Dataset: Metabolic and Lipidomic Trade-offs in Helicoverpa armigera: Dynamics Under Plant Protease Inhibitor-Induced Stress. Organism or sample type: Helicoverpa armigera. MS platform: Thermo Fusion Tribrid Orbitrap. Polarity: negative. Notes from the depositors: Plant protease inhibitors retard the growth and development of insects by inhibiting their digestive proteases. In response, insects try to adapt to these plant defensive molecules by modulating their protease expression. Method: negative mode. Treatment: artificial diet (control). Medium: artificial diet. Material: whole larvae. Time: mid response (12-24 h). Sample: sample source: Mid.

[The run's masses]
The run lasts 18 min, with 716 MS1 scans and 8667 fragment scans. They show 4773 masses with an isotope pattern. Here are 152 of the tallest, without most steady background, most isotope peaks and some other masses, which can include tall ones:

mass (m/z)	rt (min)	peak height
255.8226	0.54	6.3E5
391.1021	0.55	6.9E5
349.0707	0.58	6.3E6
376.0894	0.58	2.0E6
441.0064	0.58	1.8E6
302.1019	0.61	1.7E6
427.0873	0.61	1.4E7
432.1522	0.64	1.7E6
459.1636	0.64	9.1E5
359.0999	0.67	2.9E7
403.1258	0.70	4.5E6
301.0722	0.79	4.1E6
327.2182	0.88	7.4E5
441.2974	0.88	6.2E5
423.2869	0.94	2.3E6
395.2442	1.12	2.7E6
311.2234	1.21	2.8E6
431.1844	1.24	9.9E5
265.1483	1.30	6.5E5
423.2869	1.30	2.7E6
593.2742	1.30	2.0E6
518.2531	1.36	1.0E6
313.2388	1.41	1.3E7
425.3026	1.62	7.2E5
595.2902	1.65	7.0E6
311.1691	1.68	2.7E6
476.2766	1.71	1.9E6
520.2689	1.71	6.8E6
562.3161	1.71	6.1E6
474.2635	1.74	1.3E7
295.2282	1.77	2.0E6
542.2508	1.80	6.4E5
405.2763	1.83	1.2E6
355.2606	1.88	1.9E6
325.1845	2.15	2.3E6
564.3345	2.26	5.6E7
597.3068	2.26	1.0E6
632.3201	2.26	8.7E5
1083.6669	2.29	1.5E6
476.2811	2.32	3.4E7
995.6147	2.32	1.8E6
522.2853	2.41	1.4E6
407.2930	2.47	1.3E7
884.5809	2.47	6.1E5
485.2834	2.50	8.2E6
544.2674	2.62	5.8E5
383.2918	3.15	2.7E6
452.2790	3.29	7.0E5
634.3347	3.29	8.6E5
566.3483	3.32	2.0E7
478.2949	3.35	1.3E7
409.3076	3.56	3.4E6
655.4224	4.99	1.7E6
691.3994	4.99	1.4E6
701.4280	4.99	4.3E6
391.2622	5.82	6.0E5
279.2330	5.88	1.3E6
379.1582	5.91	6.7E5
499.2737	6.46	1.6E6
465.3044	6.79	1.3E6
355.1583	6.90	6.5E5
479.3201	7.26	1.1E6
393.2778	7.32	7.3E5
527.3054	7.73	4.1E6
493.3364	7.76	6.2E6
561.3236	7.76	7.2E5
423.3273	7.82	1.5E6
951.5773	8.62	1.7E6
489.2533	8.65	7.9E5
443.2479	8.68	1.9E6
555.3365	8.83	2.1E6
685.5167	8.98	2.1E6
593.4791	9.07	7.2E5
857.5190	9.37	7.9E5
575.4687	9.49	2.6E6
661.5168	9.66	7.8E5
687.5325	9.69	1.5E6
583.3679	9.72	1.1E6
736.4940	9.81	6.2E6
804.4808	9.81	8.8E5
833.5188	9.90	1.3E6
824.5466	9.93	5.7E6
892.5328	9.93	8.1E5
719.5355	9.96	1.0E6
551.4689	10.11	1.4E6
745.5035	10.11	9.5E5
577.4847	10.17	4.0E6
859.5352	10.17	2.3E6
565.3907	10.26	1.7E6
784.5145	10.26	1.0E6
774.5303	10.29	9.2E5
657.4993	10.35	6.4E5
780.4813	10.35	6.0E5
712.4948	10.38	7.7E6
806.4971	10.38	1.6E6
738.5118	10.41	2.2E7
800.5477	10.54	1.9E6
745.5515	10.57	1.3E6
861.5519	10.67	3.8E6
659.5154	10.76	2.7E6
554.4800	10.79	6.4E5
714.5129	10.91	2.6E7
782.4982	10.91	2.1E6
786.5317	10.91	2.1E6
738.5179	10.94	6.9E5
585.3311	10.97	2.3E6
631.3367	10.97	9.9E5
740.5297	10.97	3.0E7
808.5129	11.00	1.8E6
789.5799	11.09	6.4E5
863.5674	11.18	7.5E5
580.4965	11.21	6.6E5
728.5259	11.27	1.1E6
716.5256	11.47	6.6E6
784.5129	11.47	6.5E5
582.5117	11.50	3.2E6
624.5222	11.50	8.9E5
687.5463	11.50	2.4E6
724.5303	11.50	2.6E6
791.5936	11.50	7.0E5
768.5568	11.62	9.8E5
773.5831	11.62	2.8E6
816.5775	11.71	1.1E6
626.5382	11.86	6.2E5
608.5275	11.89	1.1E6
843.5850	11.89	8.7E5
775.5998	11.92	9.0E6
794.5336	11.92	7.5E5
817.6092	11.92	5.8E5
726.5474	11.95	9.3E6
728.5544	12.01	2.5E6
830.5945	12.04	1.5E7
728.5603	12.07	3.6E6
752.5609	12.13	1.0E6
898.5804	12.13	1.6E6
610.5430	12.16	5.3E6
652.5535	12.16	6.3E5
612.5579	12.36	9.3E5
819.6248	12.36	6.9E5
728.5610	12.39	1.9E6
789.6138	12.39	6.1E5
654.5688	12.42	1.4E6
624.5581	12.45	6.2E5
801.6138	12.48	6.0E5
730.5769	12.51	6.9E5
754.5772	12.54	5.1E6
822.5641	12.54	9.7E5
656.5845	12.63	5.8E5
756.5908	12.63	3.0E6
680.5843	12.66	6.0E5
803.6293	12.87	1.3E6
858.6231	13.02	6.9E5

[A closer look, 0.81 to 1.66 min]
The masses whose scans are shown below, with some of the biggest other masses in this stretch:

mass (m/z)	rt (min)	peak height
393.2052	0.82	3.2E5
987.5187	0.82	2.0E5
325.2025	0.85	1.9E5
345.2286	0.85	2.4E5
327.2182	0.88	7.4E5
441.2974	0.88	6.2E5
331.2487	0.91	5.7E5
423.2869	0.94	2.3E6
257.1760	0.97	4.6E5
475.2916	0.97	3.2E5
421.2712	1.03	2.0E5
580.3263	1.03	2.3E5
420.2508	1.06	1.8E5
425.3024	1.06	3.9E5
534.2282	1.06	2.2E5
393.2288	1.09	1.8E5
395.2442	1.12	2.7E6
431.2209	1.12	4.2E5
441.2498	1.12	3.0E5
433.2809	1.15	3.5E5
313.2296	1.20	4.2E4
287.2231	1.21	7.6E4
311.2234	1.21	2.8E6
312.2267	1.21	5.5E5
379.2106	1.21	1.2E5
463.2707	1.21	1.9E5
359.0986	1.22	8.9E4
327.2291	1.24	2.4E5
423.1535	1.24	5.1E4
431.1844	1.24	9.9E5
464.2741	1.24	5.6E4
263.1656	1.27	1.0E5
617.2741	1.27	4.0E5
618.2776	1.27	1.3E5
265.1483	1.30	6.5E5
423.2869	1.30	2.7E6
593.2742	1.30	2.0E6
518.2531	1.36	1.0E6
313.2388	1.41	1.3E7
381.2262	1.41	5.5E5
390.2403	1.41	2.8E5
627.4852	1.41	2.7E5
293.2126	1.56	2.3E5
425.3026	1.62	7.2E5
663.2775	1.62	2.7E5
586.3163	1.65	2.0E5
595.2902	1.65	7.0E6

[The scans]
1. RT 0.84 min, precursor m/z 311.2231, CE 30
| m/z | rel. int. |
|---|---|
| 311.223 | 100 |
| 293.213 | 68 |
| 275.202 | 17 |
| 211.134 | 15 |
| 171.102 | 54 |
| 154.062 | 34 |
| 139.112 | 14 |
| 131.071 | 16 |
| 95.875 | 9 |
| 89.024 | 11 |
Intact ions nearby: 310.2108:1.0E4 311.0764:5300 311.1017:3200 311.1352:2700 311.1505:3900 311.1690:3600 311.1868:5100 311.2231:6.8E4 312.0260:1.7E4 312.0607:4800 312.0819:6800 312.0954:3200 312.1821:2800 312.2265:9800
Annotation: Composition C18H31O4-; not identified further. Possibly formed in the source.
Fragment ions: 311.223: C18H31O4- (precursor); 293.213: C18H29O3- (H2O lost); 275.202: C18H27O2- (2 H2O lost); 211.134: C12H19O3-; 171.102: C9H15O3-; 139.112: C9H15O-; 131.071: C6H11O3-; 89.024: C3H5O3-

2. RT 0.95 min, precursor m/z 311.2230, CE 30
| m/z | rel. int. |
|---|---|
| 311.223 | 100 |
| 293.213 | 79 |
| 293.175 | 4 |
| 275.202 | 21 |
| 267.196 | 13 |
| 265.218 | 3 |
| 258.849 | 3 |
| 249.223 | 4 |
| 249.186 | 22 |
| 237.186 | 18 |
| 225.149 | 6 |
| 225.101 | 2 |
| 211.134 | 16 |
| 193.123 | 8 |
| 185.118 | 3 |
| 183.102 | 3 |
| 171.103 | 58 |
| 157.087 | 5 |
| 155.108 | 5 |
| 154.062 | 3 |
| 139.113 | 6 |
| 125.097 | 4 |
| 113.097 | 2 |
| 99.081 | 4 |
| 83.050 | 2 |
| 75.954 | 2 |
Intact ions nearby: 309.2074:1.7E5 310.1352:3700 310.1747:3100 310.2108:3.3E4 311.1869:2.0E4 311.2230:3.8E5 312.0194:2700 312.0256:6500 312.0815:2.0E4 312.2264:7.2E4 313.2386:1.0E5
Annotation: Composition C18H31O4-; not identified further.
Fragment ions: 311.223: C18H31O4- (precursor); 293.213: C18H29O3- (H2O lost); 275.202: C18H27O2- (2 H2O lost); 267.196: C16H27O3- (C2H4O lost); 249.223: C17H29O- (CH2O3 lost); 249.186: C16H25O2- (C2H6O2 lost); 237.186: C15H25O2- (C3H6O2 lost); 225.149: C13H21O3- (C5H10O lost); 211.134: C12H19O3-; 193.123: C12H17O2-; 171.103: C9H15O3-; 157.087: C8H13O3-; 155.108: C9H15O2-; 139.113: C9H15O-; 125.097: C8H13O-; 99.081: C6H11O-

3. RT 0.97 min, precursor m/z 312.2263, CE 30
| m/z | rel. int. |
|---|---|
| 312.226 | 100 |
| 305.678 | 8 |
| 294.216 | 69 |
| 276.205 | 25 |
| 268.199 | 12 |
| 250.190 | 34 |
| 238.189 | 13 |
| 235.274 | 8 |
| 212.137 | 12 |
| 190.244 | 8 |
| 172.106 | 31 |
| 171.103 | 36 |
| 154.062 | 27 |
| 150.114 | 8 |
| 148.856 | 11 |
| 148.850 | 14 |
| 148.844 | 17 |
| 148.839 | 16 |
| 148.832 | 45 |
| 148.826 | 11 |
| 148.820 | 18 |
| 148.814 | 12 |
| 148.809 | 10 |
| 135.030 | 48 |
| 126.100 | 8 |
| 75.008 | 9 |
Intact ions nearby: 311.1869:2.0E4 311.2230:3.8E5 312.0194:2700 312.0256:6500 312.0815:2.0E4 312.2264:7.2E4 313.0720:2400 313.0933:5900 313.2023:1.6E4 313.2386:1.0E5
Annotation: Composition C18H31O4-; not identified further. The selected precursor is its M+1 isotope peak.

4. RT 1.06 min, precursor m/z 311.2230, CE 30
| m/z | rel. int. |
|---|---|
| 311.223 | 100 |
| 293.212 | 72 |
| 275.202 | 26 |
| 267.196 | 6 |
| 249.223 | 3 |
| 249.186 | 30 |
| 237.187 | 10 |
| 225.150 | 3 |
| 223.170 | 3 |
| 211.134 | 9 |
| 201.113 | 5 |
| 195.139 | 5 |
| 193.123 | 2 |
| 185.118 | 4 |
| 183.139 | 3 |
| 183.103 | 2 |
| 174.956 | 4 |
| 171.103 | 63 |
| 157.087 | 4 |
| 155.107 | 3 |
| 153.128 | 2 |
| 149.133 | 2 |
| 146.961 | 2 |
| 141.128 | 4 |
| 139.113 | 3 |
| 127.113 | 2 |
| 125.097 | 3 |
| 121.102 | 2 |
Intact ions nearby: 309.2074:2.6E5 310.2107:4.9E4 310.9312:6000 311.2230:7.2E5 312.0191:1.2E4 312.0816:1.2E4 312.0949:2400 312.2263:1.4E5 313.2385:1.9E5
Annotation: Composition C18H31O4-; not identified further.
Fragment ions: 311.223: C18H31O4- (precursor); 293.212: C18H29O3- (H2O lost); 275.202: C18H27O2- (2 H2O lost); 267.196: C16H27O3- (C2H4O lost); 249.223: C17H29O- (CH2O3 lost); 249.186: C16H25O2- (C2H6O2 lost); 237.187: C15H25O2- (C3H6O2 lost); 211.134: C12H19O3-; 201.113: C10H17O4-; 195.139: C12H19O2-; 185.118: C10H17O3-; 171.103: C9H15O3-; 157.087: C8H13O3-; 155.107: C9H15O2-; 141.128: C9H17O-; 139.113: C9H15O-

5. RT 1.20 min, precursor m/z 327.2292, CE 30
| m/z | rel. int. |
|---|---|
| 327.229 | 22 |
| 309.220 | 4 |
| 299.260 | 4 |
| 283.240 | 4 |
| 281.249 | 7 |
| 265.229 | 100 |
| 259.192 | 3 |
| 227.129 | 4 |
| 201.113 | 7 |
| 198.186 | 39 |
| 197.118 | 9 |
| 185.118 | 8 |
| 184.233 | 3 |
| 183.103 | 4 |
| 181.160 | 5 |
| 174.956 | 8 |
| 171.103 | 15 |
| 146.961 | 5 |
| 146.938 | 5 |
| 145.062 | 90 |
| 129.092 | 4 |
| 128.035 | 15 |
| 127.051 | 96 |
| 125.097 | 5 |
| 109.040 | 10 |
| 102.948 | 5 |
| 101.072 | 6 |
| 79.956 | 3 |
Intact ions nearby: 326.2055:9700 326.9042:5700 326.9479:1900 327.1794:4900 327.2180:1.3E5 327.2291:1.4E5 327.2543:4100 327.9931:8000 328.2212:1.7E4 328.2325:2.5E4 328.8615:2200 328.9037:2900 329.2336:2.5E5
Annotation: Likely 5-amino-2-(dodecanoylamino)-5-oxopentanoic acid, CCCCCCCCCCCC(=O)NC(CCC(N)=O)C(=O)O or a close isomer (C17H32N2O4, [M-H]-). Class: Carboxylic acids and derivatives. The spectrum may be mixed.
Possible structures for C17H32N2O4 [M-H]- (probability): 5-amino-2-(dodecanoylamino)-5-oxopentanoic acid, CCCCCCCCCCCC(=O)NC(CCC(N)=O)C(=O)O: 43%; not listed: 57%
Fragment ions: 327.229: C17H31N2O4- (precursor); 309.220: C17H29N2O3- (H2O lost); 283.240: C16H31N2O2- (CO2 lost); 265.229: C16H29N2O- (CH2O3 lost); 201.113: C10H17O4-; 198.186: C12H24NO-; 197.118: C11H17O3-; 185.118: C10H17O3-; 181.160: C12H21O-; 171.103: C9H15O3-; 145.062: C5H9N2O3-; 128.035: C5H6NO3-; 127.051: C5H7N2O2-; 125.097: C8H13O-; 109.040: C5H5N2O-; 101.072: C4H9N2O-

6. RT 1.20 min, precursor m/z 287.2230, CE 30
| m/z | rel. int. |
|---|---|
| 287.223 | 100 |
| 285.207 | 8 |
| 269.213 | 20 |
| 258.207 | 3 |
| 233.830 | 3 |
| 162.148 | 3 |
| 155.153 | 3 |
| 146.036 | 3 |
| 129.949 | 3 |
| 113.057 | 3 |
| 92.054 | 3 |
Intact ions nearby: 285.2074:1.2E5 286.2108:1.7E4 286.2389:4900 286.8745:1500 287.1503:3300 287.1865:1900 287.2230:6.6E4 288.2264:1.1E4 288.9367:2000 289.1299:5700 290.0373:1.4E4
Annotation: Composition C16H31O4-; not identified further.

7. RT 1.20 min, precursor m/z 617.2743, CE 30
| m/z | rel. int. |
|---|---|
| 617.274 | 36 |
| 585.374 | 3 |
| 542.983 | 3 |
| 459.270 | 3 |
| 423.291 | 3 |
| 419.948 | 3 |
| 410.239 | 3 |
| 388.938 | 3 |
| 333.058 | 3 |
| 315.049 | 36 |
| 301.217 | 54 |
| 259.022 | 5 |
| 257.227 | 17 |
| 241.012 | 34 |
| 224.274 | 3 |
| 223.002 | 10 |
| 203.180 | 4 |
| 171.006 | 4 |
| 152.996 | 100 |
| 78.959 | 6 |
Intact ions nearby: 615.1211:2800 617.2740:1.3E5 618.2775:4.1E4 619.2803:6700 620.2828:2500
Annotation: [M-H]- of LPI 20:5, C29H47O12P (rule-based lipid annotation).
Fragment ions: 617.274: C29H46O12P- (precursor); 315.049: C9H16O10P-; 301.217: C20H29O2-; 259.022: C6H12O9P-; 257.227: C19H29-; 241.012: C6H10O8P-; 223.002: C6H8O7P-; 203.180: C15H23-; 152.996: C3H6O5P-; 78.959: O3P-

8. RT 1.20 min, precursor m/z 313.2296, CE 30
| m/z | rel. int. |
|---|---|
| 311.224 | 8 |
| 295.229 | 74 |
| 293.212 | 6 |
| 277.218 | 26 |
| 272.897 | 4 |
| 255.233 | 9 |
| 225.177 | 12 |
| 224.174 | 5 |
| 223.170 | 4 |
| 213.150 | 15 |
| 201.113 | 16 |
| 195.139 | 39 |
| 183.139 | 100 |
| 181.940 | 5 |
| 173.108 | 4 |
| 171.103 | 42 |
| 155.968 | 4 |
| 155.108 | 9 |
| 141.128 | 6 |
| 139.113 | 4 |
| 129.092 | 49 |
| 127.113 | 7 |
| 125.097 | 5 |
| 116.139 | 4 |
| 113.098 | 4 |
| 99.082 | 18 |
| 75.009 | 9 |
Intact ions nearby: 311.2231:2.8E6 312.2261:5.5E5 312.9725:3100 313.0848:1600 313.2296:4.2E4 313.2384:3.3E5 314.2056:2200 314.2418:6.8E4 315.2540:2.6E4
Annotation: Best ion formula, uncertain: C18H31O4-. The selected precursor is its M+2 isotope peak. The spectrum may be mixed.

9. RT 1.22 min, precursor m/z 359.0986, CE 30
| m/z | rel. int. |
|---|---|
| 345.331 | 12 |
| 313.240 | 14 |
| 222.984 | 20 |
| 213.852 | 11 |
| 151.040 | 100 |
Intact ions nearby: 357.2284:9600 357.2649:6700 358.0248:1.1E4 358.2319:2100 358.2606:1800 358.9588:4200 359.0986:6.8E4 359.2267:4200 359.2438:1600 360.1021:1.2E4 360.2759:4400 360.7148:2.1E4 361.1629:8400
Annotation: Ion C15H19O10-, likely [M+HCOO]- of C14H18O8; structure open.
Possible structures for C14H18O8 [M+HCOO]- (probability): COC(=O)c1ccc(OC2OC(CO)C(O)C(O)C2O)cc1: 13%; not listed: 87%
Fragment ions: 151.040: C8H7O3-

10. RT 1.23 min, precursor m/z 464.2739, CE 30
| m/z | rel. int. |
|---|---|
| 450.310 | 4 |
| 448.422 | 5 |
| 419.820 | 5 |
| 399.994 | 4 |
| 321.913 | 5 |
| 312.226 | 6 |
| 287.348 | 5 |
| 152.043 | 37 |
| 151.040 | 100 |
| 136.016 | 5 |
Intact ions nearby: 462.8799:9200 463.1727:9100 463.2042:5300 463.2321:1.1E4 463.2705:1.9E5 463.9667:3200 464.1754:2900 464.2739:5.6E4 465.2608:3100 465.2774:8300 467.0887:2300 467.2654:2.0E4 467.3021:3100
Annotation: Ion C26H39O7-, likely [M-H]- of C26H40O7; structure open. The selected precursor is its M+1 isotope peak.

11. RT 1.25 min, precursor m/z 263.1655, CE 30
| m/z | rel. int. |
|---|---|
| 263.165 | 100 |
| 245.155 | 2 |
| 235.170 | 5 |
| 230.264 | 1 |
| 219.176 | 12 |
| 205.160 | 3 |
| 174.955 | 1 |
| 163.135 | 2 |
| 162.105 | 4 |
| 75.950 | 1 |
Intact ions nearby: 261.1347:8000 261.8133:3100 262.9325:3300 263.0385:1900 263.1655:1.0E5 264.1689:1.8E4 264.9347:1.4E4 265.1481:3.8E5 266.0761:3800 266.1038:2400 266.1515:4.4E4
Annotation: Ion C16H23O3-, likely [M-H]- of C16H24O3; structure open.
Possible structures for C16H24O3 [M-H]- (probability): 2-(3,5-ditert-butyl-4-hydroxyphenyl)acetic acid, CC(C)(C)c1cc(CC(=O)O)cc(C(C)(C)C)c1O: 19%; not listed: 81%
Fragment ions: 263.165: C16H23O3- (precursor); 245.155: C16H21O2- (H2O lost); 235.170: C15H23O2- (CO lost); 219.176: C15H23O- (CO2 lost); 205.160: C14H21O- (C2H2O2 lost); 163.135: C8H19O3-; 162.105: C11H14O-•

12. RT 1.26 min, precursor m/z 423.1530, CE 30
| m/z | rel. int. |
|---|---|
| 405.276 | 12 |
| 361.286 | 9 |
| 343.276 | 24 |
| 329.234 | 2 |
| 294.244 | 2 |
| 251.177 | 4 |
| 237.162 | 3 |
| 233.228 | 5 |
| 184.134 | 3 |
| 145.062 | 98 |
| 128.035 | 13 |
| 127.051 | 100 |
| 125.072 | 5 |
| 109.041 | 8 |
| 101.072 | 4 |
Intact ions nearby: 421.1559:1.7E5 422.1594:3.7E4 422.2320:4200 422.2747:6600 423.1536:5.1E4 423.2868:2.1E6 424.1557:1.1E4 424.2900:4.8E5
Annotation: Ranked ion formulas (unconfirmed): C18H23N4O8- 0.28. The spectrum may be mixed.

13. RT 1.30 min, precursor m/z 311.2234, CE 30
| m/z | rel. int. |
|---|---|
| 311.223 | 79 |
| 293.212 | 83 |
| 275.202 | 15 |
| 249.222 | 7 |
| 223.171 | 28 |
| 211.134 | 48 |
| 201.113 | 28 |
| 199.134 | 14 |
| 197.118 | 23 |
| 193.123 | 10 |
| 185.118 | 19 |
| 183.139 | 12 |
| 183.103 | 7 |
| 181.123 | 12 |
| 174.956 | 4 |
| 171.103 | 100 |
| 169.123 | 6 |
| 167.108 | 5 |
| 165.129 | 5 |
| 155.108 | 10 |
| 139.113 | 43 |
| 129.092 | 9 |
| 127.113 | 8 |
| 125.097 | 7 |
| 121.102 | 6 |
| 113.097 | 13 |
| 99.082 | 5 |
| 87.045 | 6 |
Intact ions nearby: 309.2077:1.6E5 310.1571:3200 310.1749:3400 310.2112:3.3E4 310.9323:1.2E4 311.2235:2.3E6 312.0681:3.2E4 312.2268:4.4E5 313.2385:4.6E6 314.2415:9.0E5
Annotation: Composition C18H31O4-; not identified further. Possibly formed in the source.
Fragment ions: 311.223: C18H31O4- (precursor); 293.212: C18H29O3- (H2O lost); 275.202: C18H27O2- (2 H2O lost); 249.222: C17H29O- (CH2O3 lost); 223.171: C14H23O2- (C4H8O2 lost); 211.134: C12H19O3-; 201.113: C10H17O4-; 199.134: C11H19O3-; 197.118: C11H17O3-; 193.123: C12H17O2-; 185.118: C10H17O3-; 183.139: C11H19O2-; 183.103: C10H15O3-; 181.123: C11H17O2-; 171.103: C9H15O3-; 169.123: C10H17O2-; 167.108: C10H15O2-; 165.129: C11H17O-; 155.108: C9H15O2-; 139.113: C9H15O-; 129.092: C7H13O2-; 127.113: C8H15O-; 125.097: C8H13O-; 121.102: C9H13-; 113.097: C7H13O-; 99.082: C6H11O-; 87.045: C4H7O2-

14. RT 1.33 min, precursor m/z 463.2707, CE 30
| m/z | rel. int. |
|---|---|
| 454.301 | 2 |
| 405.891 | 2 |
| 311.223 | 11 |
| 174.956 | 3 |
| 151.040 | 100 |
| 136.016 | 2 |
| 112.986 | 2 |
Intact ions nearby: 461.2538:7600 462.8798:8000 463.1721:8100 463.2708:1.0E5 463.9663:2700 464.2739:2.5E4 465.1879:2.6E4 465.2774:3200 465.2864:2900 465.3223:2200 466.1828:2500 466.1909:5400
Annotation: Ion C26H39O7-, likely [M-H]- of C26H40O7; structure open.
Fragment ions: 311.223: C18H31O4-; 151.040: C8H7O3-

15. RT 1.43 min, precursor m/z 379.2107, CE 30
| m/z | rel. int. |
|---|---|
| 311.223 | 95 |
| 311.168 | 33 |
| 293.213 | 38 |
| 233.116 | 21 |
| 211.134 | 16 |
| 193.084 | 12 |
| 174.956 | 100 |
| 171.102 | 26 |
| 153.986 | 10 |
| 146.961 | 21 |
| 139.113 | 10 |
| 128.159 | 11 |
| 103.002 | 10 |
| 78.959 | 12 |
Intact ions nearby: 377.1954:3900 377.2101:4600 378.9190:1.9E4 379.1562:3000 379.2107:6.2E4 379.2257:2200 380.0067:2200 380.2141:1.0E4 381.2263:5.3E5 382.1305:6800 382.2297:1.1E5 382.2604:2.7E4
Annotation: Composition C19H32NaO6-; not identified further. Another ion of the same compound would help confirm this.
Fragment ions: 311.223: C18H31O4- (CHNaO2 lost); 293.213: C18H29O3- (CH3NaO3 lost); 233.116: C12H18NaO3-; 211.134: C12H19O3-; 193.084: C9H14NaO3-; 171.102: C9H15O3-; 139.113: C9H15O-

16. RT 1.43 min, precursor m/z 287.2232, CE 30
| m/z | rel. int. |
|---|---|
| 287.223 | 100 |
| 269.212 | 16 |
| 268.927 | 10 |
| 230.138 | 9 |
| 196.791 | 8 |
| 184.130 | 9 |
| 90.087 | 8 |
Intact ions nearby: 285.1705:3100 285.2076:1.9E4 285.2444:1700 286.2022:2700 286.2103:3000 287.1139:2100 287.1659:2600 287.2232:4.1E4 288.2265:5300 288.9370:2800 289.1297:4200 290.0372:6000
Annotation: Composition C16H31O4-; not identified further.

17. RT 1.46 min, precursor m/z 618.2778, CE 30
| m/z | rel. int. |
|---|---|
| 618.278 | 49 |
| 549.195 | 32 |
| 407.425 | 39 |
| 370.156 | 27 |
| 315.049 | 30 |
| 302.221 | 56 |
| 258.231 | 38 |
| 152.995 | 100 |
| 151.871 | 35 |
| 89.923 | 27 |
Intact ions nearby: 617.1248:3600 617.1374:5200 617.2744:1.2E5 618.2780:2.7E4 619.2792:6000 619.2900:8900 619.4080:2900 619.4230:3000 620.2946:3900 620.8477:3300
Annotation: Composition C29H46O12P-; not identified further. The selected precursor is its M+1 isotope peak.

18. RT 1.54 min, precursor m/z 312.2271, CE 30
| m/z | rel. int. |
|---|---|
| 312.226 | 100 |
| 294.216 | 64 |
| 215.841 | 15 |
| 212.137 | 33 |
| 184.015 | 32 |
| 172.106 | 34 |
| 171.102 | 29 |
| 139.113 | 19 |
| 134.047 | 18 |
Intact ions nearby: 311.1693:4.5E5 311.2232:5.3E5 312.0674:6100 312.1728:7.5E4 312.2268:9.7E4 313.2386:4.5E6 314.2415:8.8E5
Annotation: Composition C18H31O4-; not identified further. The selected precursor is its M+1 isotope peak.

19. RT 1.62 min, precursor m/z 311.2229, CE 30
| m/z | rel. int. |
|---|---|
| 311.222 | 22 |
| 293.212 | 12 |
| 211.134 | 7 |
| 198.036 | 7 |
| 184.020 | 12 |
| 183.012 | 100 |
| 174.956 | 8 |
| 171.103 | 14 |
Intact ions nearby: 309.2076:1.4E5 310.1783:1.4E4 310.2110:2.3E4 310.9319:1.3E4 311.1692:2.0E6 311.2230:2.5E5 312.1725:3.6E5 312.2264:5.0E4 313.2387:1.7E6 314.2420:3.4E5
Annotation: Composition C18H31O4-; not identified further. The spectrum may be mixed.

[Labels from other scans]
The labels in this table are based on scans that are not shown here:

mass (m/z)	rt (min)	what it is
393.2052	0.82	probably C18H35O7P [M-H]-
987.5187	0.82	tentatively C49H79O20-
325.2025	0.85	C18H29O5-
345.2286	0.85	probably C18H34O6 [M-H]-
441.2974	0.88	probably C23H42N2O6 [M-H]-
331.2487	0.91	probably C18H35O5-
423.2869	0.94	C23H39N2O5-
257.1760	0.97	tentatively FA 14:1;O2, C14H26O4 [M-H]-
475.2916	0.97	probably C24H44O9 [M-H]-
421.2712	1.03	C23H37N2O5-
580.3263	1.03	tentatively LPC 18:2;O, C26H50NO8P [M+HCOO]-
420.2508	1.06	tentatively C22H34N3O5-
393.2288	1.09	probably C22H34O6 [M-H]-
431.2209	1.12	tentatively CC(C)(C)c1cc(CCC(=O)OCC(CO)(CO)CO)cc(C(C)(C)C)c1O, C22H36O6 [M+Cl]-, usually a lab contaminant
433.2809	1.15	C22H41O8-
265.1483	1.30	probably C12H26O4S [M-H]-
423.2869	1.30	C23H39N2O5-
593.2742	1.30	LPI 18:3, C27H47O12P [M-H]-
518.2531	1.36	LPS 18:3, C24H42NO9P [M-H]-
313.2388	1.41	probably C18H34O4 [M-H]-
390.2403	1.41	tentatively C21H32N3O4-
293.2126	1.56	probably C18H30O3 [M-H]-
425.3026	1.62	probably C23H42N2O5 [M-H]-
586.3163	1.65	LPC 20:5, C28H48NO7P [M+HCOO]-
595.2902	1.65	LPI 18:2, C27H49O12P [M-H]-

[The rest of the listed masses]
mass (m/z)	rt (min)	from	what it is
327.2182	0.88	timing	probably [M-H-H2O]- of the molecule that gives 345.2286 (C18H34O6)
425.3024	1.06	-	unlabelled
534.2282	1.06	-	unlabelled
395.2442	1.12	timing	probably [M-H]- of the molecule that gives 431.2209 (C22H36O6), usually a lab contaminant
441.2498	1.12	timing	probably [M+HCOO]- of the molecule that gives 431.2209 (C22H36O6), usually a lab contaminant
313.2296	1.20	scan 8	perhaps an isotope peak of C18H31O4-
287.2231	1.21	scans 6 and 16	probably C16H31O4-
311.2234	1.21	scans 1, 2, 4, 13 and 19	C18H31O4-
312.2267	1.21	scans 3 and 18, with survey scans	probably an isotope peak of 311.2234
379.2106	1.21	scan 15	probably C19H32NaO6-
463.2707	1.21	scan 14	probably C26H40O7 [M-H]-
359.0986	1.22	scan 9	probably C14H18O8 [M+HCOO]-
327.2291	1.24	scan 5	likely 5-amino-2-(dodecanoylamino)-5-oxopentanoic acid or an isomer, C17H32N2O4 [M-H]- (the spectrum may be mixed)
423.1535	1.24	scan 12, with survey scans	probably an isotope peak of 421.1559
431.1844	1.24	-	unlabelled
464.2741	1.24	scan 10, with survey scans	probably an isotope peak of 463.2707
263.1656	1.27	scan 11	probably C16H24O3 [M-H]-
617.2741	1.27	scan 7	LPI 20:5, C29H47O12P [M-H]-
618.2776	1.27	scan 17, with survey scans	probably an isotope peak of 617.2741
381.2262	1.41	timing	probably [M-H+HCOONa]- of the molecule that gives 313.2388 (C18H34O4)
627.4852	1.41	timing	probably [2M-H]- of the molecule that gives 313.2388 (C18H34O4)
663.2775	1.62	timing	probably [M-H+HCOONa]- of the molecule that gives 595.2902 (LPI 18:2)

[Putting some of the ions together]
- At 0.85 min, 2 masses probably come from one molecule, C18H34O6: 345.2286 [M-H]- and 327.2182 [M-H-H2O]-.
- At 1.12 min, 3 masses probably come from one molecule, tentatively CC(C)(C)c1cc(CCC(=O)OCC(CO)(CO)CO)cc(C(C)(C)C)c1O (C22H36O6), usually a lab contaminant: 431.2209 [M+Cl]-, 395.2442 [M-H]- and 441.2498 [M+HCOO]-.
- At 1.41 min, 3 masses probably come from one molecule, C18H34O4: 313.2388 [M-H]-, 381.2262 [M-H+HCOONa]- and 627.4852 [2M-H]-.
- At 1.65 min, 2 masses probably come from one molecule, LPI 18:2 (C27H49O12P): 595.2902 [M-H]- and 663.2775 [M-H+HCOONa]-.